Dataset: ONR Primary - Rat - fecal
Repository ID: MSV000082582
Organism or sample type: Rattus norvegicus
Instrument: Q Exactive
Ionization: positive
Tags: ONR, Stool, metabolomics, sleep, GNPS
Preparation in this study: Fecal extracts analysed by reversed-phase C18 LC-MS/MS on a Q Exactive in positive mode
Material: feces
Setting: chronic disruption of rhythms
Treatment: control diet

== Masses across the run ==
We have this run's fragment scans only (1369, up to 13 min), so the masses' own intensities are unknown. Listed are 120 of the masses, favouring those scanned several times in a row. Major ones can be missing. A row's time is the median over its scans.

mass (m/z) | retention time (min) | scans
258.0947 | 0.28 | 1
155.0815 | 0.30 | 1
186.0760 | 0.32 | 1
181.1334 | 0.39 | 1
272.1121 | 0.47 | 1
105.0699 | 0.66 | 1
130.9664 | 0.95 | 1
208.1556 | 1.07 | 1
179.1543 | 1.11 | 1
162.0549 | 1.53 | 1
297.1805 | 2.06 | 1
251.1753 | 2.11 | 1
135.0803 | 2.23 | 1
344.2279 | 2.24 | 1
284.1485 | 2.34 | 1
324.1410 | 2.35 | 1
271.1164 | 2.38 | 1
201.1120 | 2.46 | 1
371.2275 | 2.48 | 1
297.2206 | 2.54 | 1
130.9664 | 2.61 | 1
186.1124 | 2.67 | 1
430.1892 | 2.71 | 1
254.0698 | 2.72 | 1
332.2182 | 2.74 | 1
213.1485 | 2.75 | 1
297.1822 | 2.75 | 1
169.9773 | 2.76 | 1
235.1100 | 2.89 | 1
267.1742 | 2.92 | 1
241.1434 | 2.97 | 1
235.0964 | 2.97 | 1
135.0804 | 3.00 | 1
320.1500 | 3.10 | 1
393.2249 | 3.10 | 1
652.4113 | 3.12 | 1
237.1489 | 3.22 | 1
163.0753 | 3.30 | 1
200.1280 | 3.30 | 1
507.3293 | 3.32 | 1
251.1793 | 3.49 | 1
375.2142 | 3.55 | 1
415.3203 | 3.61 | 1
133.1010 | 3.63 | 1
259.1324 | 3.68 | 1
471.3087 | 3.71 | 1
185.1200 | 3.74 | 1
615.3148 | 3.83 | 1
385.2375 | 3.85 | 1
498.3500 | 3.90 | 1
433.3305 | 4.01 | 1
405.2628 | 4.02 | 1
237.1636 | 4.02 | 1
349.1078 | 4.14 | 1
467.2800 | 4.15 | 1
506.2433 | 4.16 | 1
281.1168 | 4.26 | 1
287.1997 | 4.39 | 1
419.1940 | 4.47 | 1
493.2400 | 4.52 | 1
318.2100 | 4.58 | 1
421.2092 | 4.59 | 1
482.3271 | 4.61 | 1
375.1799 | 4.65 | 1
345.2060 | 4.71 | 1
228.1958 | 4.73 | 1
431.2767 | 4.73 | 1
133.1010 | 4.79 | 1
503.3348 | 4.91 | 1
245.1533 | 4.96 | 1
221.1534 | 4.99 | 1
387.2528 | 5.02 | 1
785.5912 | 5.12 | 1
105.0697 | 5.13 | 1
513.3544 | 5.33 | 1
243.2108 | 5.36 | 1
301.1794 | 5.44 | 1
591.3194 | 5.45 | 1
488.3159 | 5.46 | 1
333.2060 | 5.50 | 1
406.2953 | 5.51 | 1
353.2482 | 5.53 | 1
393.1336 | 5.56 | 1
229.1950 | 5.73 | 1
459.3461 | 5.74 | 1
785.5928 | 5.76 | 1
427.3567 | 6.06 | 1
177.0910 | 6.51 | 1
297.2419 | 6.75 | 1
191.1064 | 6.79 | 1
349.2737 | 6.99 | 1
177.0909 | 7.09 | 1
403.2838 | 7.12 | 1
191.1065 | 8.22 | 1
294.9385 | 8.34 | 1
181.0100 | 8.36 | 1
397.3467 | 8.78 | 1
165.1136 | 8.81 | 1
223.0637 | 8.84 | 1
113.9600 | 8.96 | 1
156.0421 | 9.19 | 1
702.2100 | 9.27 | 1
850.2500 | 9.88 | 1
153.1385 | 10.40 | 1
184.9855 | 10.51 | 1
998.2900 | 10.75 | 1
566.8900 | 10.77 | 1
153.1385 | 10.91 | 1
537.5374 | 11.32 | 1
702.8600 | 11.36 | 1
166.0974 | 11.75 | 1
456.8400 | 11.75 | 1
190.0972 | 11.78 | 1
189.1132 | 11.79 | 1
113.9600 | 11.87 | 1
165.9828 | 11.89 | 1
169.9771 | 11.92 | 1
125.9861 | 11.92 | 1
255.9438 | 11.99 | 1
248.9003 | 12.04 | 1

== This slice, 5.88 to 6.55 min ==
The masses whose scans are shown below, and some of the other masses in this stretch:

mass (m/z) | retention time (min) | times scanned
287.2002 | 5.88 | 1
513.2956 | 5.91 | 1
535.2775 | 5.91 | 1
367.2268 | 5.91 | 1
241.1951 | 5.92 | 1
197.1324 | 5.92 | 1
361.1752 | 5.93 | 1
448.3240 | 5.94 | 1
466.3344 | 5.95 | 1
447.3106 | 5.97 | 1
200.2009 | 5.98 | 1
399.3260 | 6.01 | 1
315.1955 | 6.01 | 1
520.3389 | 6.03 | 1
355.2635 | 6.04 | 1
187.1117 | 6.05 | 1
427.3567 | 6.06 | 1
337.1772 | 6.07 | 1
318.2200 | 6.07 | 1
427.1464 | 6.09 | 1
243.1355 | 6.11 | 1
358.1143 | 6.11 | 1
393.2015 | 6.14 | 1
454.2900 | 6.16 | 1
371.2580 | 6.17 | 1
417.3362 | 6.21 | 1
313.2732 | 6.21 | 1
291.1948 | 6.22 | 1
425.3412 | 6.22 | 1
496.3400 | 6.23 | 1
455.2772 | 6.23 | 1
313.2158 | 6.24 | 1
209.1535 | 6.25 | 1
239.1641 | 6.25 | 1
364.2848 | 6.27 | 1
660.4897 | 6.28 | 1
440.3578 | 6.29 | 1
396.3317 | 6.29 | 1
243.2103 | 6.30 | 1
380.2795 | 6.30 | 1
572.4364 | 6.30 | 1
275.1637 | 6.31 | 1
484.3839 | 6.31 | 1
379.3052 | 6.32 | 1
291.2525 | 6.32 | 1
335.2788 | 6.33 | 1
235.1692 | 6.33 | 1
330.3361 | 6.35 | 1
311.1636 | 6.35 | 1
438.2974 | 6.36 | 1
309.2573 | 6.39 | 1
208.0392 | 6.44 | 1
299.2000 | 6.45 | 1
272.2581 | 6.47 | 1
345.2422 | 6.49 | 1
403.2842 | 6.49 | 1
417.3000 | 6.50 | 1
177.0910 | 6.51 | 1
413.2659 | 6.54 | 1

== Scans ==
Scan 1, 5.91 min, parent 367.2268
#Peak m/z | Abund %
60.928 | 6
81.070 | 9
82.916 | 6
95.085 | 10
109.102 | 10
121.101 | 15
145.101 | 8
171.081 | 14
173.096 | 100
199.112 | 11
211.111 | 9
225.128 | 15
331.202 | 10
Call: The ion is C24H31O3+. Estimated probability 1.00. Likely class: Steroids and steroid derivatives.
Peaks:
  81.070 = C6H9+
  95.085 = C7H11+
  109.102 = C8H13+
  121.101 = C9H13+
  145.101 = C11H13+
  171.081 = C12H11O+
  173.096 = C12H13O+
  199.112 = C14H15O+
  225.128 = C16H17O+

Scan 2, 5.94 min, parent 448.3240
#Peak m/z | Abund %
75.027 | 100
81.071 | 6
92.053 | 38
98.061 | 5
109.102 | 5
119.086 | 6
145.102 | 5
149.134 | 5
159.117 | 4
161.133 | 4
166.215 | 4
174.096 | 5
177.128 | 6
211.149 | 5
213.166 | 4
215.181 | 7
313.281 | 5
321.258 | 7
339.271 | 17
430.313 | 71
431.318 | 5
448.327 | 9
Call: Ion formula probably C27H46NO2S+. Estimated probability 0.84.
Peaks:
  75.027 = C3H7S+
  81.071 = C6H9+
  92.053 = C3H10NS+
  98.061 = C5H8NO+
  119.086 = C9H11+
  145.102 = C11H13+
  159.117 = C12H15+
  161.133 = C12H17+
  174.096 = C8H16NOS+
  177.128 = C12H17O+
  211.149 = C16H19+
  321.258 = C24H33+
  339.271 = C21H39OS+
  430.313 = C27H44NOS+ (loss of H2O)
  448.327 = precursor

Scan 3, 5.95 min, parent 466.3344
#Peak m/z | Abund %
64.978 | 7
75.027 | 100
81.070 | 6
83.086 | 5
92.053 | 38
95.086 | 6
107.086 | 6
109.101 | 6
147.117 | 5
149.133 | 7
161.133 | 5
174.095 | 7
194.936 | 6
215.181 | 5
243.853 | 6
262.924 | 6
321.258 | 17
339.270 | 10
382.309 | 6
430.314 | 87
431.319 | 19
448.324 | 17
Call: [M+H]+ of C27H47NO3S; a weak lead is CSCCNC(=O)CCC(C)C1CCC2C3CCC4CC(O)CCC4(C)C3CC(O)C12C or something close to it. Estimated probability 0.52. Likely class: Steroids and steroid derivatives.
Peaks:
  75.027 = C3H7S+
  81.070 = C6H9+
  83.086 = C6H11+
  92.053 = C3H10NS+
  95.086 = C7H11+
  107.086 = C8H11+
  109.101 = C8H13+
  147.117 = C11H15+
  149.133 = C11H17+
  161.133 = C12H17+
  174.095 = C8H16NOS+
  321.258 = C24H33+
  339.270 = C24H35O+
  430.314 = C27H44NOS+ (loss of 2 H2O)
  448.324 = C27H46NO2S+ (loss of H2O)
Structure candidates for C27H47NO3S [M+H]+, most likely first:
  CSCCNC(=O)CCC(C)C1CCC2C3CCC4CC(O)CCC4(C)C3CC(O)C12C (0.30)
  CSCCNC(=O)CCC(C)C1CCC2C3C(O)CC4CC(O)CCC4(C)C3CCC12C (0.19)
  none of these (0.51)

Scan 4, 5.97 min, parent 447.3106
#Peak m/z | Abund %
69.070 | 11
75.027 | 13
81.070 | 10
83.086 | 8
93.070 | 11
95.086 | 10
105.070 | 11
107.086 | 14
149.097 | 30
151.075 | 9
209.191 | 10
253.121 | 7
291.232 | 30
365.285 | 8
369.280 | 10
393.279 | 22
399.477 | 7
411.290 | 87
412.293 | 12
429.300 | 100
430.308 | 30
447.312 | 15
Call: The ion is C27H43O5+. Estimated probability 0.99.
Peaks:
  69.070 = C5H9+
  81.070 = C6H9+
  83.086 = C6H11+
  93.070 = C7H9+
  95.086 = C7H11+
  105.070 = C8H9+
  107.086 = C8H11+
  149.097 = C10H13O+
  151.075 = C9H11O2+
  209.191 = C14H25O+
  291.232 = C19H31O2+
  365.285 = C26H37O+
  369.280 = C25H37O2+ (loss of C2H6O3)
  393.279 = C27H37O2+ (loss of 3 H2O)
  411.290 = C27H39O3+ (loss of 2 H2O)
  429.300 = C27H41O4+ (loss of H2O)
  430.308 = C27H42O4+•
  447.312 = precursor

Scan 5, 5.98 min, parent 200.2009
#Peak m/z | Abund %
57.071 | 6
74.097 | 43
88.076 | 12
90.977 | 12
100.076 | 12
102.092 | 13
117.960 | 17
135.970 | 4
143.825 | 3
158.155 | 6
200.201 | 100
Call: C12H26NO+; most likely C12H25NO as [M+H]+. No structure assigned. Estimated probability 0.96. Likely class: Fatty Acyls.
Peaks:
  57.071 = C4H9+
  74.097 = C4H12N+
  88.076 = C4H10NO+
  100.076 = C5H10NO+
  102.092 = C5H12NO+ (loss of C7H14)
  158.155 = C9H20NO+ (loss of C3H6)
  200.201 = precursor
Structure candidates for C12H25NO [M+H]+, most likely first:
  N,N-diethyloctanamide, CCCCCCCC(=O)N(CC)CC (0.09)
  Dodecanamide, CCCCCCCCCCCC(N)=O (0.07)
  none of these (0.84)

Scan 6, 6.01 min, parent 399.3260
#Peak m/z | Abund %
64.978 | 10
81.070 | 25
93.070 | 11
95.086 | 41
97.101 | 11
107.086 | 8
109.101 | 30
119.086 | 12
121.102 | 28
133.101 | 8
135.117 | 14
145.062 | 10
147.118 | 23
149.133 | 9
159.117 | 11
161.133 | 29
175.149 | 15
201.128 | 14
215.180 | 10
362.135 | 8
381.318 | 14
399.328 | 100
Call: The ion is C27H43O2+. Estimated probability 0.98.
Peaks:
  81.070 = C6H9+
  93.070 = C7H9+
  95.086 = C7H11+
  97.101 = C7H13+
  107.086 = C8H11+
  109.101 = C8H13+
  119.086 = C9H11+
  121.102 = C9H13+
  133.101 = C10H13+
  135.117 = C10H15+
  147.118 = C11H15+
  149.133 = C11H17+
  159.117 = C12H15+
  161.133 = C12H17+
  175.149 = C13H19+
  201.128 = C14H17O+
  215.180 = C16H23+
  399.328 = precursor
Structure candidates, most likely first:
  24-keto-25dehydrocholesterol, C=C(C)C(=O)CCC(C)C1CCC2C3CC=C4CC(O)CCC4(C)C3CCC12C as [M+H]+ (0.06)
  CC(CC#CC(C)(C)O)C1CCC2C3CC=C4CC(O)CCC4(C)C3CCC12C as [M+H]+ (0.05)
  Calcitriol, C=C1C(=CC=C2CCCC3(C)C2CCC3C(C)CCCC(C)(C)O)CC(O)CC1O as [M+H-H2O]+ (0.05)
  CC(C)=CC(=O)CC(C)C1CCC2C3CC=C4CC(O)CCC4(C)C3CCC12C as [M+H]+ (0.03)
  none of these (0.81)

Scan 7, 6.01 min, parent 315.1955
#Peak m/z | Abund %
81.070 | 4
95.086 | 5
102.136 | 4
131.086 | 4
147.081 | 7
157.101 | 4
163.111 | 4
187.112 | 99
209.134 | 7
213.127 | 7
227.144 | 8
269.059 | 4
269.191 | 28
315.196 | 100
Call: Formula C20H26O3, ion [M+H]+. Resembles 1,4a-dimethyl-9-oxo-7-propan-2-yl-3,4,10,10a-tetrahydro-2H-phenanthrene-1-carboxylic acid (CC(C)c1ccc2c(c1)C(=O)CC1C(C)(C(=O)O)CCCC21C) but not peak for peak; possibly an isomer. Belongs to Prenol lipids.
Peaks:
  131.086 = C10H11+
  147.081 = C10H11O+
  187.112 = C13H15O+
  209.134 = C16H17+
  213.127 = C15H17O+
  227.144 = C16H19O+ (loss of C4H8O2)
  269.191 = C19H25O+ (loss of CH2O2)
  315.196 = precursor

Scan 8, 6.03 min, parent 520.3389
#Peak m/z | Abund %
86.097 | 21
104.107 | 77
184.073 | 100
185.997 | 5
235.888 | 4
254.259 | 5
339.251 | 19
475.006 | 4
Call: Lipid: LPC 18:2 (C26H50NO7P, [M+H]+).
Peaks:
  86.097 = C5H12N+
  104.107 = C5H14NO+
  184.073 = C5H15NO4P+

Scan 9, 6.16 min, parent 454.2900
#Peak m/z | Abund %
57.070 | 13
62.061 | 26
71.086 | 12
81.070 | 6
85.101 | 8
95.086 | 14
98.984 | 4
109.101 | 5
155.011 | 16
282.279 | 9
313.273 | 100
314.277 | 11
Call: lysophosphatidylethanolamine; LPE 16:0; C21H44NO7P; [M+H]+.
Peaks:
  57.070 = C4H9+
  62.061 = C2H8NO+
  71.086 = C5H11+
  81.070 = C6H9+
  85.101 = C6H13+
  95.086 = C7H11+
  98.984 = H4O4P+
  109.101 = C8H13+
  155.011 = C3H8O5P+
  282.279 = C18H36NO+
  313.273 = C19H37O3+

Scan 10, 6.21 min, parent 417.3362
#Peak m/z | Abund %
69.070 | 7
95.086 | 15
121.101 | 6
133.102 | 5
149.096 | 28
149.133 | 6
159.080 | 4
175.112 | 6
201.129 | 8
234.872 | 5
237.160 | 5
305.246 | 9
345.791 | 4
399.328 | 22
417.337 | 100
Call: The ion is C27H45O3+. Estimated probability 0.98.
Peaks:
  69.070 = C5H9+
  95.086 = C7H11+
  121.101 = C9H13+
  133.102 = C10H13+
  149.096 = C10H13O+
  149.133 = C11H17+
  159.080 = C11H11O+
  175.112 = C12H15O+
  417.337 = precursor
Structure candidates for C27H44O3 [M+H]+, most likely first:
  3beta,26-dihydroxycholest-5-en-7-one, CC(CO)CCCC(C)C1CCC2C3C(=O)C=C4CC(O)CCC4(C)C3CCC12C (0.22)
  CC(C)CCCC(C)C1CCC2C3=CC(=O)C4CC(O)C(O)CC4(C)C3CCC21C (0.13)
  CC(CCCC(C)(C)O)C1CCC2C3CC=C4C(=O)C(O)CCC4(C)C3CCC12C (0.10)
  7-keto-25-hydroxycholesterol, CC(CCCC(C)(C)O)C1CCC2C3C(=O)C=C4CC(O)CCC4(C)C3CCC12C (0.08)
  5alpha,8alpha-epidioxycholest-6-en-3beta-ol, CC(C)CCCC(C)C1CCC2C1(C)CCC1C23C=CC2(CC(O)CCC12C)OO3 (0.06)
  none of these (0.41)

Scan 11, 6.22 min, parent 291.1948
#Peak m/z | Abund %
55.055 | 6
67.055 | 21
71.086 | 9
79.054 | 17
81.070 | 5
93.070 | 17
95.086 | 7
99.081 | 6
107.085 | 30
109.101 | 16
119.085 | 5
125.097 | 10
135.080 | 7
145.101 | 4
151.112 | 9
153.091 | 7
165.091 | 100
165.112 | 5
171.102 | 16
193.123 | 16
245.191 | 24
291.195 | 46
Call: The ion is C18H27O3+. Estimated probability 1.00.
Peaks:
  55.055 = C4H7+
  67.055 = C5H7+
  71.086 = C5H11+
  79.054 = C6H7+
  81.070 = C6H9+
  93.070 = C7H9+
  95.086 = C7H11+
  99.081 = C6H11O+
  107.085 = C8H11+
  109.101 = C8H13+
  119.085 = C9H11+
  125.097 = C8H13O+
  135.080 = C9H11O+
  145.101 = C11H13+
  151.112 = C10H15O+
  153.091 = C9H13O2+
  165.091 = C10H13O2+
  171.102 = C9H15O3+
  193.123 = C12H17O2+ (loss of C6H10O)
  245.191 = C17H25O+ (loss of CH2O2)
  291.195 = precursor

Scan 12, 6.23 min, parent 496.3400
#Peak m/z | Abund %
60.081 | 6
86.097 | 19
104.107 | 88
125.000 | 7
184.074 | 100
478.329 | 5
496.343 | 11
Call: lysophosphatidylcholine; LPC 16:0; C24H50NO7P; [M+H]+.
Peaks:
  60.081 = C3H10N+
  86.097 = C5H12N+
  104.107 = C5H14NO+
  125.000 = C2H6O4P+
  184.074 = C5H15NO4P+
  478.329 = C24H49NO6P+ (loss of H2O)
  496.343 = precursor

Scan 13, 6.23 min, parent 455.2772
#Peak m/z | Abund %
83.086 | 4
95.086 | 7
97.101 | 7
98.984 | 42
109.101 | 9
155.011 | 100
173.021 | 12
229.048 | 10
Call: The ion is C21H44O8P+. Estimated probability 0.98. Likely class: Glycerophospholipids.
Peaks:
  83.086 = C6H11+
  95.086 = C7H11+
  97.101 = C7H13+
  98.984 = H4O4P+
  109.101 = C8H13+
  155.011 = C3H8O5P+
  173.021 = C3H10O6P+
  229.048 = C6H14O7P+

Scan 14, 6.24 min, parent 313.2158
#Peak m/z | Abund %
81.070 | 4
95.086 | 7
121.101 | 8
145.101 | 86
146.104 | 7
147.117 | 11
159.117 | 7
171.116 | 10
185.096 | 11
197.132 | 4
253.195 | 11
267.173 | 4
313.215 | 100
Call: The ion is C21H29O2+. Estimated probability 0.99.
Peaks:
  81.070 = C6H9+
  95.086 = C7H11+
  121.101 = C9H13+
  145.101 = C11H13+
  147.117 = C11H15+
  159.117 = C12H15+
  171.116 = C13H15+
  185.096 = C13H13O+
  197.132 = C15H17+
  253.195 = C19H25+ (loss of C2H4O2)
  313.215 = precursor

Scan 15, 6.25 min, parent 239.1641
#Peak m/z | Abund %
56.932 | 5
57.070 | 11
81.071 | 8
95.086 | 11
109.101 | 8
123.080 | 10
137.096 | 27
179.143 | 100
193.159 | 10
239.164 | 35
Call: The ion is C14H23O3+. Estimated probability 1.00.
Peaks:
  57.070 = C4H9+
  81.071 = C6H9+
  95.086 = C7H11+
  109.101 = C8H13+
  123.080 = C8H11O+
  137.096 = C9H13O+
  179.143 = C12H19O+ (loss of C2H4O2)
  193.159 = C13H21O+ (loss of CH2O2)
  239.164 = precursor

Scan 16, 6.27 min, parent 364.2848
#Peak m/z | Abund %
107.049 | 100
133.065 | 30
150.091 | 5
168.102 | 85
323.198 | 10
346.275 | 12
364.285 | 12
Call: C22H38NO3+; most likely C22H37NO3 as [M+H]+. No structure assigned. Estimated probability 0.98. Likely class: Benzene and substituted derivatives.
Peaks:
  107.049 = C7H7O+
  133.065 = C9H9O+
  150.091 = C9H12NO+
  168.102 = C9H14NO2+
  346.275 = C22H36NO2+ (loss of H2O)
  364.285 = precursor
Structure candidates for C22H37NO3 [M+H]+, most likely first:
  CCCCCCCCCCCCC(=O)NC(CO)Cc1ccc(O)cc1 (in silico) (0.23)
  none of these (0.77)

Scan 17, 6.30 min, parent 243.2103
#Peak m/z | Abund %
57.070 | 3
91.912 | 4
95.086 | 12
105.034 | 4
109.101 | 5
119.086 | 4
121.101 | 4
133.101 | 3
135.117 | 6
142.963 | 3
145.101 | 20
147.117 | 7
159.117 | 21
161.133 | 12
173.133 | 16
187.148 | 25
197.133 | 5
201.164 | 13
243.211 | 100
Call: The ion is C18H27+. Estimated probability 1.00.
Peaks:
  57.070 = C4H9+
  95.086 = C7H11+
  109.101 = C8H13+
  119.086 = C9H11+
  121.101 = C9H13+
  133.101 = C10H13+
  135.117 = C10H15+
  145.101 = C11H13+ (loss of C7H14)
  147.117 = C11H15+ (loss of C7H12)
  159.117 = C12H15+ (loss of C6H12)
  161.133 = C12H17+ (loss of C6H10)
  173.133 = C13H17+ (loss of C5H10)
  187.148 = C14H19+ (loss of C4H8)
  201.164 = C15H21+ (loss of C3H6)
  243.211 = precursor
Structure candidates for C18H28O [M+H-H2O]+, most likely first:
  CCC=CCC=CCC=CC=CC(O)CC=CCC (in silico) (0.04)
  CCC=CCC=CC=CC(O)CC=CCC=CCC (in silico) (0.03)
  CCC=CCC=CCC=CCC=CC=CC(O)CC (in silico) (0.03)
  none of these (0.90)

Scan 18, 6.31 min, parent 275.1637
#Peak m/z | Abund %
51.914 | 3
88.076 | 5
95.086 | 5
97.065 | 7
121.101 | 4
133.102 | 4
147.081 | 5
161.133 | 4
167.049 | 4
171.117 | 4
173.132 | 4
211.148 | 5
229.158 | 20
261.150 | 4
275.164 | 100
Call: The ion is C17H23O3+. Estimated probability 1.00.
Peaks:
  95.086 = C7H11+
  97.065 = C6H9O+
  121.101 = C9H13+
  133.102 = C10H13+
  147.081 = C10H11O+
  161.133 = C12H17+
  171.117 = C13H15+
  173.132 = C13H17+
  211.148 = C16H19+ (loss of CH2O2 + H2O)
  229.158 = C16H21O+ (loss of CH2O2)
  275.164 = precursor

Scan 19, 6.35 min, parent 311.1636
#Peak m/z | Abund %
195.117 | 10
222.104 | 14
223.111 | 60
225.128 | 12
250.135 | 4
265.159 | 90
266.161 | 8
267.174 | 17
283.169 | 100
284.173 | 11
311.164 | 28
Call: The ion is C20H23O3+. Estimated probability 0.97.
Peaks:
  195.117 = C15H15+
  222.104 = C16H14O+•
  223.111 = C16H15O+ (loss of C4H8O2)
  225.128 = C16H17O+ (loss of C4H6O2)
  265.159 = C19H21O+ (loss of CH2O2)
  267.174 = C19H23O+ (loss of CO2)
  283.169 = C19H23O2+ (loss of CO)
  311.164 = precursor

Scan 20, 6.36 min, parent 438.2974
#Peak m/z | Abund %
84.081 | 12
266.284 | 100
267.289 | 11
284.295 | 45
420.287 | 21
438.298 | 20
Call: C21H44NO6P, seen as [M+H]+: LPE O-16:1. (ether lysophosphatidylethanolamine).
Peaks:
  84.081 = C5H10N+
  266.284 = C18H36N+
  284.295 = C18H38NO+
  420.287 = C21H43NO5P+ (loss of H2O)
  438.298 = precursor

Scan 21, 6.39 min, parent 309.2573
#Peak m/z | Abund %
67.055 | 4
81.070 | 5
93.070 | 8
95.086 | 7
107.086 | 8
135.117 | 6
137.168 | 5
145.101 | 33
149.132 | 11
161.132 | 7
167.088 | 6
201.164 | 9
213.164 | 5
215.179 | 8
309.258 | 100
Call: Ion formula probably C23H33+. Estimated probability 0.58.
Peaks:
  67.055 = C5H7+
  81.070 = C6H9+
  93.070 = C7H9+
  95.086 = C7H11+
  107.086 = C8H11+
  135.117 = C10H15+
  145.101 = C11H13+
  149.132 = C11H17+
  161.132 = C12H17+
  201.164 = C15H21+
  213.164 = C16H21+ (loss of C7H12)
  215.179 = C16H23+ (loss of C7H10)
  309.258 = precursor

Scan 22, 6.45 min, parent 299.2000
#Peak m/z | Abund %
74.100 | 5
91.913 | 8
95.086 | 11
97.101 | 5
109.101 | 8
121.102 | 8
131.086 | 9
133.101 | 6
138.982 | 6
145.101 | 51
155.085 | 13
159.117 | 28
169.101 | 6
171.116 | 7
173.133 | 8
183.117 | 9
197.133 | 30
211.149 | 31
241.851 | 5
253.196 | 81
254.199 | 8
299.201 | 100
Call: The ion is C20H27O2+. Estimated probability 1.00. Likely class: Prenol lipids.
Peaks:
  95.086 = C7H11+
  97.101 = C7H13+
  109.101 = C8H13+
  121.102 = C9H13+
  131.086 = C10H11+
  133.101 = C10H13+
  145.101 = C11H13+
  155.085 = C12H11+
  159.117 = C12H15+
  169.101 = C13H13+
  171.116 = C13H15+
  173.133 = C13H17+
  183.117 = C14H15+
  197.133 = C15H17+
  211.149 = C16H19+ (loss of C4H8O2)
  253.196 = C19H25+ (loss of CH2O2)
  299.201 = precursor

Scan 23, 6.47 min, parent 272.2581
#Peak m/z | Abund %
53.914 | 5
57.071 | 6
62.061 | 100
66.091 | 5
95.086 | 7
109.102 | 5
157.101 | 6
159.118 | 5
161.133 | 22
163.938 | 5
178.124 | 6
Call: N-acylethanolamine; NAE 14:0; C16H33NO2; [M+H]+.
Peaks:
  57.071 = C4H9+
  62.061 = C2H8NO+
  95.086 = C7H11+
  109.102 = C8H13+

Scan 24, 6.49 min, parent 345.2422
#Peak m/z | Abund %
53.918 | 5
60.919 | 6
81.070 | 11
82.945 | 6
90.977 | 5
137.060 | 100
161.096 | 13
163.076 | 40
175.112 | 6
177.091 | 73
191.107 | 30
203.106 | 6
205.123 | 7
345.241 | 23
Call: The ion is C22H33O3+. Estimated probability 1.00.
Peaks:
  81.070 = C6H9+
  137.060 = C8H9O2+
  161.096 = C11H13O+
  163.076 = C10H11O2+
  175.112 = C12H15O+
  177.091 = C11H13O2+
  191.107 = C12H15O2+
  203.106 = C13H15O2+
  205.123 = C13H17O2+
  345.241 = precursor

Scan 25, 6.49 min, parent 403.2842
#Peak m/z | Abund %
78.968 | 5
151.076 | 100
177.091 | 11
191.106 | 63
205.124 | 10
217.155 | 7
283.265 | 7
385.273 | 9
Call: The ion is C25H39O4+. Estimated probability 1.00.
Peaks:
  151.076 = C9H11O2+
  177.091 = C11H13O2+
  191.106 = C12H15O2+
  385.273 = C25H37O3+ (loss of H2O)

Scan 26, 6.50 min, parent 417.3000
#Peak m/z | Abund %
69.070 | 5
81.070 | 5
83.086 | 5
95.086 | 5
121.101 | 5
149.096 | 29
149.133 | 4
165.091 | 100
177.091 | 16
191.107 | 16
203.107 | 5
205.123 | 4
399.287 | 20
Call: The ion is C26H41O4+. Estimated probability 1.00. Likely class: Prenol lipids.
Peaks:
  69.070 = C5H9+
  81.070 = C6H9+
  83.086 = C6H11+
  95.086 = C7H11+
  121.101 = C9H13+
  149.096 = C10H13O+
  149.133 = C11H17+
  165.091 = C10H13O2+
  177.091 = C11H13O2+
  191.107 = C12H15O2+
  203.107 = C13H15O2+
  205.123 = C13H17O2+

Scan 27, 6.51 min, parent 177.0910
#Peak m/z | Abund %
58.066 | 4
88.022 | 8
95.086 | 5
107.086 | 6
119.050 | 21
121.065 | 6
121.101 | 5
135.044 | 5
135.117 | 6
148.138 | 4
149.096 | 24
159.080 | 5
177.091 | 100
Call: The ion is C11H13O2+. Estimated probability 1.00.
Peaks:
  95.086 = C7H11+ (loss of C4H2O2)
  107.086 = C8H11+ (loss of C3H2O2)
  119.050 = C8H7O+ (loss of C3H6O)
  121.065 = C8H9O+ (loss of C3H4O)
  121.101 = C9H13+ (loss of C2O2)
  135.044 = C8H7O2+ (loss of C3H6)
  149.096 = C10H13O+ (loss of CO)
  159.080 = C11H11O+ (loss of H2O)
  177.091 = precursor

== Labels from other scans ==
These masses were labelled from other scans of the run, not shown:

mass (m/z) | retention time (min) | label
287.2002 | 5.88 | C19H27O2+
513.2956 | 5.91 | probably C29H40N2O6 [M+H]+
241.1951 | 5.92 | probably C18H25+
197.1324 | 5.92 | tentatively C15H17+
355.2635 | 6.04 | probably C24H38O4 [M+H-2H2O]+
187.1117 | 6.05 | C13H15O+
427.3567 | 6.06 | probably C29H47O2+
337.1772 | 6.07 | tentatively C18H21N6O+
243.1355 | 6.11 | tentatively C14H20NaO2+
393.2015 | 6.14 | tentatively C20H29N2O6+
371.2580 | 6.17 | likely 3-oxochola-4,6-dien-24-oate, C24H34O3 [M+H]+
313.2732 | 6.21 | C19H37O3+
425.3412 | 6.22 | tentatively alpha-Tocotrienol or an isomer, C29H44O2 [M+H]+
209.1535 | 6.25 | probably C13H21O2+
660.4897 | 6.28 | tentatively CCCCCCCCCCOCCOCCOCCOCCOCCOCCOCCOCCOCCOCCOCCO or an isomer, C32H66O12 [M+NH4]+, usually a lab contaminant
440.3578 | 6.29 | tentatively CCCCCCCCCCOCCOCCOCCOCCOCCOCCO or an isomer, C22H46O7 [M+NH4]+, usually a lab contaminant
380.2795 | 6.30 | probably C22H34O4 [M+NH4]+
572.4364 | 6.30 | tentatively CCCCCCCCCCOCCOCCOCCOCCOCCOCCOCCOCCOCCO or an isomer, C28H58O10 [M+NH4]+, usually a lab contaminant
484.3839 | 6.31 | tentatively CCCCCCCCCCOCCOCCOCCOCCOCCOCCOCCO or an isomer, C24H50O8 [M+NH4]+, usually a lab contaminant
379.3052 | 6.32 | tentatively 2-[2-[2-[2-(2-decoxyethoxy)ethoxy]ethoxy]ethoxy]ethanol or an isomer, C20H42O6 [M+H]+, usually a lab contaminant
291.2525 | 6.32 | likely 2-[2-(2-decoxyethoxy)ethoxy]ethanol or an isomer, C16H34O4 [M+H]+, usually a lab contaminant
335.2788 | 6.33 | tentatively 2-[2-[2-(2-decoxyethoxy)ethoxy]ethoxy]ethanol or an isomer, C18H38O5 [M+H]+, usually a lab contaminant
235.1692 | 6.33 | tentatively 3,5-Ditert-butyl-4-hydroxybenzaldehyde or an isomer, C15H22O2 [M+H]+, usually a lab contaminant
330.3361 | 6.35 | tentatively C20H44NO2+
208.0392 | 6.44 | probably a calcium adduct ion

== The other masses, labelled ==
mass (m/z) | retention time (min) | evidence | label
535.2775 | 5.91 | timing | probably [M+Na]+ of the molecule that gives 513.2956 (C29H40N2O6)
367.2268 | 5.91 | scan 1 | C24H31O3+
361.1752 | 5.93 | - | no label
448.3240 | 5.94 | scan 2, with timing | probably [M+H-H2O]+ of the molecule that gives 466.3344 (C27H47NO3S)
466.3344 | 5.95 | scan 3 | tentatively CSCCNC(=O)CCC(C)C1CCC2C3CCC4CC(O)CCC4(C)C3CC(O)C12C or an isomer, C27H47NO3S [M+H]+
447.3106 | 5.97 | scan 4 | C27H43O5+
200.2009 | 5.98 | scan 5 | probably C12H25NO [M+H]+
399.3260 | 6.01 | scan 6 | C27H43O2+
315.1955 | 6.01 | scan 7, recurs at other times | tentatively 1,4a-dimethyl-9-oxo-7-propan-2-yl-3,4,10,10a-tetrahydro-2H-phenanthrene-1-carboxylic acid or an isomer, C20H26O3 [M+H]+ (perhaps background, or a peak's tail)
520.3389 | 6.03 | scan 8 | LPC 18:2, C26H50NO7P [M+H]+
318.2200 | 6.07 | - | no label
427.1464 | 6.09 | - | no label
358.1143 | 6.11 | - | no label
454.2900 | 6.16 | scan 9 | LPE 16:0, C21H44NO7P [M+H]+
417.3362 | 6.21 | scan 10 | C27H45O3+
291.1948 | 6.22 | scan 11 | C18H27O3+
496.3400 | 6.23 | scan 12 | LPC 16:0, C24H50NO7P [M+H]+
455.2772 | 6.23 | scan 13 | C21H44O8P+
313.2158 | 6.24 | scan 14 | C21H29O2+
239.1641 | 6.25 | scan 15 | C14H23O3+
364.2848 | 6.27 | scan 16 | probably C22H37NO3 [M+H]+
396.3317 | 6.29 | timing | probably [M+NH4]+ of the molecule that gives 379.3052 (C20H42O6), usually a lab contaminant
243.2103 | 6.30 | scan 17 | C18H27+
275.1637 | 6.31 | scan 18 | C17H23O3+
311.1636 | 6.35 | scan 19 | C20H23O3+
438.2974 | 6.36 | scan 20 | putatively LPE O-16:1, C21H44NO6P [M+H]+
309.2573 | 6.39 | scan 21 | tentatively C23H33+
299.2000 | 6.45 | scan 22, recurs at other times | C20H27O2+ (perhaps background, or a peak's tail)
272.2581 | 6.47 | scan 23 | NAE 14:0, C16H33NO2 [M+H]+
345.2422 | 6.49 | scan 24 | C22H33O3+
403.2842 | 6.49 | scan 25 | C25H39O4+
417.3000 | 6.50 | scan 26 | C26H41O4+
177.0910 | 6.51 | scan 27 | C11H13O2+
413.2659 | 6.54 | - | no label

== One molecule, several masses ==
- At 5.91 min, 2 masses probably come from one molecule, C29H40N2O6: 513.2956 [M+H]+ and 535.2775 [M+Na]+.
- At 5.95 min, 2 masses probably come from one molecule, tentatively CSCCNC(=O)CCC(C)C1CCC2C3CCC4CC(O)CCC4(C)C3CC(O)C12C or an isomer (C27H47NO3S): 466.3344 [M+H]+ and 448.3240 [M+H-H2O]+.
- At 6.32 min, 2 masses probably come from one molecule, tentatively 2-[2-[2-[2-(2-decoxyethoxy)ethoxy]ethoxy]ethoxy]ethanol or an isomer (C20H42O6), usually a lab contaminant: 379.3052 [M+H]+ and 396.3317 [M+NH4]+.